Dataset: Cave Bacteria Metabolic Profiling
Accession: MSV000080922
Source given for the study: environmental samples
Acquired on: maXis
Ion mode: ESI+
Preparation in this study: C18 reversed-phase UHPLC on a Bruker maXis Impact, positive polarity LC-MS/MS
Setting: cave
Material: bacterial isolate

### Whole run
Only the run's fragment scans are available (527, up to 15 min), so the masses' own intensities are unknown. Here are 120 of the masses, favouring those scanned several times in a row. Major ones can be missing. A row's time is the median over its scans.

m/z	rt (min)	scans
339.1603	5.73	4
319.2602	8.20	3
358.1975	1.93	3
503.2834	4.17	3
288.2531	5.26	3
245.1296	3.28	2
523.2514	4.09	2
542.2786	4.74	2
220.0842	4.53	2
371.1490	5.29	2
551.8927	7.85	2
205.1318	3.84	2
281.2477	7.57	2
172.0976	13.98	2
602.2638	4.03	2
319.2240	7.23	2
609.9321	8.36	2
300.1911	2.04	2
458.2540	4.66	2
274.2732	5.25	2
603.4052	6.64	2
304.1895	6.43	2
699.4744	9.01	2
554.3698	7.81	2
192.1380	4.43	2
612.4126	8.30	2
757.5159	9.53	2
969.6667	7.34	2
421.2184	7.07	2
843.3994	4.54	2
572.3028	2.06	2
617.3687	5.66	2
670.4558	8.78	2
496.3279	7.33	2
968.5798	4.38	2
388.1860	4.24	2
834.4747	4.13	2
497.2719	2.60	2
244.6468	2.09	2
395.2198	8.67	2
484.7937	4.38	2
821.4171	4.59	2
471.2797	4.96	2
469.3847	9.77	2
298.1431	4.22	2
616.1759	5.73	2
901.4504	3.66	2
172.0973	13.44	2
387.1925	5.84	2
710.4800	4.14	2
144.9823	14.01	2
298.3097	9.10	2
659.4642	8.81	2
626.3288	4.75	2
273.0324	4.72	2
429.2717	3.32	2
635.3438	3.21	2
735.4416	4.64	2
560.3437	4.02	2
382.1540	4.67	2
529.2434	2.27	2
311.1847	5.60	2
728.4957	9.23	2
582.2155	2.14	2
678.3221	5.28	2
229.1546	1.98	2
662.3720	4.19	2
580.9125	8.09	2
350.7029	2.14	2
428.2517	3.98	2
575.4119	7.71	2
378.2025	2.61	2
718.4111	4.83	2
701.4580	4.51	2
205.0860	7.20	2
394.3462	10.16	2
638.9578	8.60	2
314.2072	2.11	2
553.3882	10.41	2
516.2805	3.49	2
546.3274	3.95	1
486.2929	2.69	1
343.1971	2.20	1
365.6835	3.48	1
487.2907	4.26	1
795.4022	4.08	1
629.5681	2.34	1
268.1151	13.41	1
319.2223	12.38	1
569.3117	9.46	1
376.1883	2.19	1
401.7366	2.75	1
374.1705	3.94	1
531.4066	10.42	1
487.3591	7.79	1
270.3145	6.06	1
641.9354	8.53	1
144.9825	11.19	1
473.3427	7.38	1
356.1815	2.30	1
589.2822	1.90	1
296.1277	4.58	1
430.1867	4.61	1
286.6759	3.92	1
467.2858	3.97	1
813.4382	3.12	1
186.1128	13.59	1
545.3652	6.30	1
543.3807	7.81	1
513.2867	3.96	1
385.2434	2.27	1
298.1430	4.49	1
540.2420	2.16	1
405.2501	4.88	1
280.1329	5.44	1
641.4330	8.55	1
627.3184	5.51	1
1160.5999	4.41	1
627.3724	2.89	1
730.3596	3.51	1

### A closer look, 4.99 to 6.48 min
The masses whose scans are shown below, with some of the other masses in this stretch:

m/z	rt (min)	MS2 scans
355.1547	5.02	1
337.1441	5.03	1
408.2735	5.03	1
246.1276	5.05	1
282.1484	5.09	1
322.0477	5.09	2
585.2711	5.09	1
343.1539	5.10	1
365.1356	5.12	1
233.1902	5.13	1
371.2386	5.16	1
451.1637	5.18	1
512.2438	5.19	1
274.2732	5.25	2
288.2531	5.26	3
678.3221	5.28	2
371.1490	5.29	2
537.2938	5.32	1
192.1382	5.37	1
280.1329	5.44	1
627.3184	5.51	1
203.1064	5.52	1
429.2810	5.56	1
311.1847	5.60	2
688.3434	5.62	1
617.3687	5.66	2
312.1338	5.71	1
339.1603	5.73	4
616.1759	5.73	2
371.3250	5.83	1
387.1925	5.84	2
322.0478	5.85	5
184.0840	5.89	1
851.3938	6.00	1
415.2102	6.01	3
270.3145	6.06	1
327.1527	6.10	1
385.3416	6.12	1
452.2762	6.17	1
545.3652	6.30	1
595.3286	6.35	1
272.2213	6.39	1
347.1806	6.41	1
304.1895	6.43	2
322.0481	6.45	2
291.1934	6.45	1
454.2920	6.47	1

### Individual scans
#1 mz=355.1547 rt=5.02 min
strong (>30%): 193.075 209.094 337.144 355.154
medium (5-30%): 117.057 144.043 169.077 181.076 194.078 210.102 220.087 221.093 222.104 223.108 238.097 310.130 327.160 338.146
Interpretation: Ion C22H19N4O+, likely [M+H]+ of C22H18N4O; structure open. Class: Indoles and derivatives.
Assigned peaks:
- 169.077 C11H9N2+
- 181.076 C12H9N2+
- 193.075 C13H9N2+
- 210.102 C13H12N3+
- 220.087 C14H10N3+
- 222.104 C14H12N3+
- 238.097 C14H12N3O+
- 327.160 C21H19N4+
- 337.144 C22H17N4+
- 355.154 C22H19N4O+ (precursor)

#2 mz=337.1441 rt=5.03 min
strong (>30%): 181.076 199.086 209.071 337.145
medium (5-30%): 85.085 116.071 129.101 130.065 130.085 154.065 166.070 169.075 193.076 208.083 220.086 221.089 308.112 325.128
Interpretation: Comes out with scan 1, and the two masses fit one molecule, C22H18N4O, as [M+H]+ there and [M+H-H2O]+ here. So this ion is probably C22H17N4+.

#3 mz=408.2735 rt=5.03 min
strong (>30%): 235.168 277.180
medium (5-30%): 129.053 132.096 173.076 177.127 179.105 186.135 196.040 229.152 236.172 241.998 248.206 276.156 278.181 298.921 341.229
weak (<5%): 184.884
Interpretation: Ion C23H38NO5+, likely [M+NH4]+ of C23H34O5; structure open.
Assigned peaks:
- 177.127 C12H17O+
- 179.105 C11H15O2+
- 235.168 C15H23O2+
- 276.156 C16H22NO3+
- 277.180 C17H25O3+
- 341.229 C19H33O5+
Chance of each structure for C23H34O5 [M+NH4]+:
- Tussilagone, C=C1C(OC(=O)C=C(C)CC)CC(C(C)C)C2C1CC(=O)C2C(C)OC(C)=O 19%
- other 81%

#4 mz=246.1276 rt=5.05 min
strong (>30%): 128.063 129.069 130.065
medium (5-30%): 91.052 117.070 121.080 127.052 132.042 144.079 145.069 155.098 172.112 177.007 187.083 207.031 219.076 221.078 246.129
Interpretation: Tentative composition C18H16N+.
Assigned peaks:
- 91.052 C7H7+
- 117.070 C9H9+
- 129.069 C10H9+
- 130.065 C9H8N+
- 144.079 C10H10N+
- 246.129 C18H16N+ (precursor)
Chance of each structure for C18H15N [M+H]+:
- 3-(3H-inden-1-ylmethyl)-1H-indole, C1=C(Cc2c[nH]c3ccccc23)c2ccccc2C1 10%
- 2-(3H-inden-1-ylmethyl)-1H-indole, C1=C(Cc2cc3ccccc3[nH]2)c2ccccc2C1 5%
- 3-[(2S)-1,2-dihydronaphthalen-2-yl]-1H-indole, C1=CC(c2c[nH]c3ccccc23)Cc2ccccc21 4%
- other 81%

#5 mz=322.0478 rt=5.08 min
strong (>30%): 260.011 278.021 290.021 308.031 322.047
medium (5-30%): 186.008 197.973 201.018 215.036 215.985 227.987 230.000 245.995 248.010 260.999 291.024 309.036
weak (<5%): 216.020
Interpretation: Mass differences fit CH4O to 290.021. Tentative formulas, best first: C13H12N3O5S+, score 0.34; C15H13ClNO5+, score 0.09. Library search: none.

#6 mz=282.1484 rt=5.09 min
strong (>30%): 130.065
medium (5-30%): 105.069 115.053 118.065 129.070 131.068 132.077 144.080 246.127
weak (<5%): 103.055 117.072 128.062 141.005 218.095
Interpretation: Ion C18H20NO2+, likely [M+H]+ of C18H19NO2; structure open.
Assigned peaks:
- 105.069 C8H9+
- 115.053 C9H7+
- 117.072 C9H9+
- 118.065 C8H8N+
- 129.070 C10H9+
- 130.065 C9H8N+
- 144.080 C10H10N+
- 246.127 C18H16N+
Chance of each structure for C18H19NO2 [M+H]+:
- 1-(1H-indol-3-yl)-4-phenylbutane-2,3-diol, OC(Cc1ccccc1)C(O)Cc1c[nH]c2ccccc12 (in silico) 19%
- other 81%

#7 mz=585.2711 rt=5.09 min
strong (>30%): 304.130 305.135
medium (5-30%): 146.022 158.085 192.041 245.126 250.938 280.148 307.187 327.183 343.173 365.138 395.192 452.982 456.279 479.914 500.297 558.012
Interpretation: Comes out with scan 6, and the two masses fit one molecule, C18H19NO2, as [M+H]+ there and [2M+Na]+ here. So this ion is probably C36H38N2NaO4+.
Assigned peaks:
- 192.041 C11H7NNaO+
- 245.126 C12H18N2NaO2+
- 343.173 C24H23O2+

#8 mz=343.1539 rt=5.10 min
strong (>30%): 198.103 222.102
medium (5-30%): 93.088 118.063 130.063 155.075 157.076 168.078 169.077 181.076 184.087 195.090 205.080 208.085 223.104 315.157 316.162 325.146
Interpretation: Mass differences fit CO to 315.157. No formula scored well. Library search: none.

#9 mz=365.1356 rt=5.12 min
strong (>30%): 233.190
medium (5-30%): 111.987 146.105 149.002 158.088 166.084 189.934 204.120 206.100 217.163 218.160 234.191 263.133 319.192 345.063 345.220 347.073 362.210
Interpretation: Tentative formulas, best first: C18H25N2O2S2+, score 0.10. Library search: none.

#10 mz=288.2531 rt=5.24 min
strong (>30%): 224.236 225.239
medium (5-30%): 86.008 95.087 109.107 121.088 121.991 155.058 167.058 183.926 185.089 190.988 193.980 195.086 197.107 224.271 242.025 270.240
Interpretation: Tentative composition C16H34NO3+. Some main peaks are unassigned, so the spectrum may be mixed.

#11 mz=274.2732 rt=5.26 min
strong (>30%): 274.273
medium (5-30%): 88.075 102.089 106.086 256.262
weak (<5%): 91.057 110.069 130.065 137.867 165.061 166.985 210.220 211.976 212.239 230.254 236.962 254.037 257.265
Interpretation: Tentative composition C16H36NO2+.

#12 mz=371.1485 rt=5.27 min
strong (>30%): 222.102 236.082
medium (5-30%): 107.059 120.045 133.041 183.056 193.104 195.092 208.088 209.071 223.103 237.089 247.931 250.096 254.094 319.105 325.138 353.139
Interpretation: No formula scored well. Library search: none.

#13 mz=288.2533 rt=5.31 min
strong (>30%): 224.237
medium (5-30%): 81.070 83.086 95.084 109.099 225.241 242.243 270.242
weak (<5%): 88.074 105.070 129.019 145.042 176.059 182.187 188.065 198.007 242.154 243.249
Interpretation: Ion formula C16H34NO3+; adduct and structure open. This scan alone may not settle the call.
Assigned peaks:
- 81.070 C6H9+
- 83.086 C6H11+
- 88.074 C4H10NO+
- 95.084 C7H11+
- 224.237 C15H30N+
- 270.242 C16H32NO2+

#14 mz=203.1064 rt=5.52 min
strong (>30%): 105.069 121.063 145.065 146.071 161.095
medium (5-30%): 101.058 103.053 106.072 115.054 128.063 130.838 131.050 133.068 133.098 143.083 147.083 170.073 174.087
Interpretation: Ion formula C13H15O2+; adduct and structure open.
Assigned peaks:
- 101.058 C5H9O2+
- 103.053 C8H7+
- 105.069 C8H9+
- 115.054 C9H7+
- 131.050 C9H7O+
- 145.065 C10H9O+
- 161.095 C11H13O+

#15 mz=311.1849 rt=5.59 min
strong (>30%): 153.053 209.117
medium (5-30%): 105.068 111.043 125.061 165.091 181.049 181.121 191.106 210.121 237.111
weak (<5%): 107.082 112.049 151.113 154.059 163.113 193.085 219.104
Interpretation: Ion C17H27O5+, likely [M+H]+ of C17H26O5; structure open.
Assigned peaks:
- 111.043 C6H7O2+
- 125.061 C7H9O2+
- 151.113 C10H15O+
- 153.053 C8H9O3+
- 163.113 C11H15O+
- 165.091 C10H13O2+
- 181.049 C9H9O4+
- 181.121 C11H17O2+
- 191.106 C12H15O2+
- 193.085 C11H13O3+
- 209.117 C12H17O3+
- 237.111 C13H17O4+

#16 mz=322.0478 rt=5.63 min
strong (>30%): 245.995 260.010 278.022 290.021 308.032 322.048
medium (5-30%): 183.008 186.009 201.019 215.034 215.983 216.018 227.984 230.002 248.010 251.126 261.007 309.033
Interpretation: Mass differences fit CH4O to 290.021. Tentative formulas, best first: C13H12N3O5S+, score 0.39. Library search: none.

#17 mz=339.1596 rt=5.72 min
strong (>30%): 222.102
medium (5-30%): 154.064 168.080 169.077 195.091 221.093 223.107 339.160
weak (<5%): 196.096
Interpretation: Ion C22H19N4+, likely [M+H]+ of C22H18N4; structure open. Class: Indoles and derivatives.
Assigned peaks:
- 154.064 C11H8N+
- 168.080 C12H10N+
- 169.077 C11H9N2+
- 195.091 C13H11N2+
- 222.102 C14H12N3+
- 339.160 C22H19N4+ (precursor)
Chance of each structure for C22H18N4 [M+H]+:
- 2,5-bis(3-indolylmethyl)pyrazine, c1ccc2c(Cc3cnc(Cc4c[nH]c5ccccc45)cn3)c[nH]c2c1 45%
- other 55%

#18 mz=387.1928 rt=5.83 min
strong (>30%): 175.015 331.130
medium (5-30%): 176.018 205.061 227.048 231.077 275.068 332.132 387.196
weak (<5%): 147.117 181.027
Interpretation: Tentative composition C19H32O6P+.
Assigned peaks:
- 175.015 C6H8O4P+
- 205.061 C8H14O4P+
- 227.048 C10H12O4P+
- 231.077 C10H16O4P+
- 275.068 C11H16O6P+
- 331.130 C15H24O6P+
- 387.196 C19H32O6P+ (precursor)
Chance of each structure for C19H31O6P [M+H]+:
- CC(C)(C)c1ccc(OP2(=O)OCC(CO)(CO)CO2)c(C(C)(C)C)c1 (in silico) 18%
- other 82%

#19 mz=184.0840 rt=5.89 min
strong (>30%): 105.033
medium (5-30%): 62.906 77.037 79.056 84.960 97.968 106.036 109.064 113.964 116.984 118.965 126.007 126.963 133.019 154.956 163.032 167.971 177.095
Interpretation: Likely Benzophenone, O=C(c1ccccc1)c1ccccc1 (C13H10O, [M+H]+). What was isolated is the M+1 isotope of that ion.

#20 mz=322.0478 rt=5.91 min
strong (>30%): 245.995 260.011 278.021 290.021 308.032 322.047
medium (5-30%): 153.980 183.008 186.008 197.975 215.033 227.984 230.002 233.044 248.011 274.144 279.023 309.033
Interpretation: Mass differences fit CH4O to 290.021. Tentative formulas, best first: C13H12N3O5S+, score 0.41. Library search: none.

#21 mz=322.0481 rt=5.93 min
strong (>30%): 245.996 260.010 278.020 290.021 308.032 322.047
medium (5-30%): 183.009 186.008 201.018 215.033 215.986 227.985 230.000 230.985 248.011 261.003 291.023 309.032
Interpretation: Mass differences fit CH4O to 290.021. Tentative formulas, best first: C13H12N3O5S+, score 0.53. Top candidate: [M+H]+ of C13H11N3O5S. Assuming C13H12N3O5S+: fragment formulas: 308.032 C12H10N3O5S+, 290.021 C12H8N3O4S+, 278.020 C11H8N3O4S+, 260.010 C11H6N3O3S+, 248.011 C10H6N3O3S+. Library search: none.

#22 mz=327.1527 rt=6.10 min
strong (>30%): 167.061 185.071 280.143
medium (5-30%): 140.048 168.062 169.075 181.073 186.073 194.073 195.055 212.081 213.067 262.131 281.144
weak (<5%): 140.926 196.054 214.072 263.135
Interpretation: Ion C18H20N3O3+, likely [M+H]+ of C18H19N3O3; structure open. What was isolated is the M+1 isotope of that ion.

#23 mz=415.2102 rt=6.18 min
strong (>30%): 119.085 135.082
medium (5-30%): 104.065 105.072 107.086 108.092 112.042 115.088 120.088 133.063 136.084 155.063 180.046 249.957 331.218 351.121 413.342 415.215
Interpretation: Ion C24H31O6+, likely [M+H]+ of C24H30O6; structure open. This scan alone may not settle the call.
Assigned peaks:
- 105.072 C8H9+
- 107.086 C8H11+
- 119.085 C9H11+
- 133.063 C9H9O+
- 135.082 C9H11O+
- 415.215 C24H31O6+ (precursor)

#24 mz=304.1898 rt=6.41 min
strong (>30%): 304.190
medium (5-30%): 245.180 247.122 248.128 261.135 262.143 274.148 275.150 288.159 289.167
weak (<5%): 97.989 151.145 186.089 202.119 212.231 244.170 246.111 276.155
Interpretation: Tentative composition C18H26NO3+.
Assigned peaks:
- 244.170 C16H22NO+
- 246.111 C14H16NO3+
- 248.128 C14H18NO3+
- 262.143 C15H20NO3+
- 288.159 C17H22NO3+
- 304.190 C18H26NO3+ (precursor)

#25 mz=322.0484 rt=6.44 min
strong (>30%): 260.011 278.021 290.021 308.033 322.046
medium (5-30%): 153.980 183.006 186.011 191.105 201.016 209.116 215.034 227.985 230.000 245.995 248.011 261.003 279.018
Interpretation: Mass differences fit CH4O to 290.021. Tentative formulas, best first: C13H12N3O5S+, score 0.53. Top candidate: [M+H]+ of C13H11N3O5S. Assuming C13H12N3O5S+: fragment formulas: 308.033 C12H10N3O5S+, 290.021 C12H8N3O4S+, 278.021 C11H8N3O4S+, 260.011 C11H6N3O3S+, 248.011 C10H6N3O3S+, 215.034 C12H7O4+, 153.980 C2H4NO5S+. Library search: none.

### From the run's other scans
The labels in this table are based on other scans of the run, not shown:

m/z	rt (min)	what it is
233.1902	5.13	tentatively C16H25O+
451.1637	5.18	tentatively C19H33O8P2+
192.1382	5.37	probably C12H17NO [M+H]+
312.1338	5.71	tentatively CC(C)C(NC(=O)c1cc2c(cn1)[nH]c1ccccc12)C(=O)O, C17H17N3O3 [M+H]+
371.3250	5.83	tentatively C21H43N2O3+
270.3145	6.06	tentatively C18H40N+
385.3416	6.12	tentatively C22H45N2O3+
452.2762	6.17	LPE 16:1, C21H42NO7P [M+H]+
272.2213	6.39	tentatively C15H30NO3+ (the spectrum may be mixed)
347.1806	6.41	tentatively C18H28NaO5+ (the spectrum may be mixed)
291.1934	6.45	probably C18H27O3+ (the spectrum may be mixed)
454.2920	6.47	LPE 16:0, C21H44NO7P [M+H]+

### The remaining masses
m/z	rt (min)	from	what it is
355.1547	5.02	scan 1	probably C22H18N4O [M+H]+
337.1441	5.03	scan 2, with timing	probably [M+H-H2O]+ of the molecule that gives 355.1547 (C22H18N4O)
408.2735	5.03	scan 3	probably C23H34O5 [M+NH4]+
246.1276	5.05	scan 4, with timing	probably [M+H-2H2O]+ of the molecule that gives 282.1484 (C18H19NO2)
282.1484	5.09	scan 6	probably C18H19NO2 [M+H]+
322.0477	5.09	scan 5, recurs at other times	unknown (perhaps background, or a peak's tail)
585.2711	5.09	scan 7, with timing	probably [2M+Na]+ of the molecule that gives 282.1484 (C18H19NO2)
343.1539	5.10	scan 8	unknown
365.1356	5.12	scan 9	unknown
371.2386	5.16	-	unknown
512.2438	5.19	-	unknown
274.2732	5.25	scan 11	tentatively C16H36NO2+
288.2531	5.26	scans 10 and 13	tentatively C16H34NO3+ (the spectrum may be mixed)
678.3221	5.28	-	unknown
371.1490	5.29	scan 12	unknown
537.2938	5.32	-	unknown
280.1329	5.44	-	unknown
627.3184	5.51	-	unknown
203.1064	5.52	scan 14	C13H15O2+
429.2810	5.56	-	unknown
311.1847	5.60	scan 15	probably C17H26O5 [M+H]+
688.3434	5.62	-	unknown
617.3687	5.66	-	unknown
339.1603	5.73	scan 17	probably C22H18N4 [M+H]+
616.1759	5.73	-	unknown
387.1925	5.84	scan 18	tentatively C19H32O6P+
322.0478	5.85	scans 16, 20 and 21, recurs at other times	unknown (perhaps background, or a peak's tail)
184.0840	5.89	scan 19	perhaps an isotope peak of C13H11O+
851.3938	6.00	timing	probably [2M+Na]+ of the molecule that gives 415.2102 (C24H30O6)
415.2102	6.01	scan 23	probably C24H30O6 [M+H]+
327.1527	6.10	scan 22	perhaps an isotope peak of C18H20N3O3+
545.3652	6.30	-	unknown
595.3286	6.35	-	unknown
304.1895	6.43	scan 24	tentatively C18H26NO3+
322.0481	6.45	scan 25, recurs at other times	unknown (perhaps background, or a peak's tail)

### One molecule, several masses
- At 5.02 min, 2 masses probably come from one molecule, C22H18N4O: 355.1547 [M+H]+ and 337.1441 [M+H-H2O]+.
- At 5.09 min, 3 masses probably come from one molecule, C18H19NO2: 282.1484 [M+H]+, 246.1276 [M+H-2H2O]+ and 585.2711 [2M+Na]+.
- At 6.01 min, 2 masses probably come from one molecule, C24H30O6: 415.2102 [M+H]+ and 851.3938 [2M+Na]+.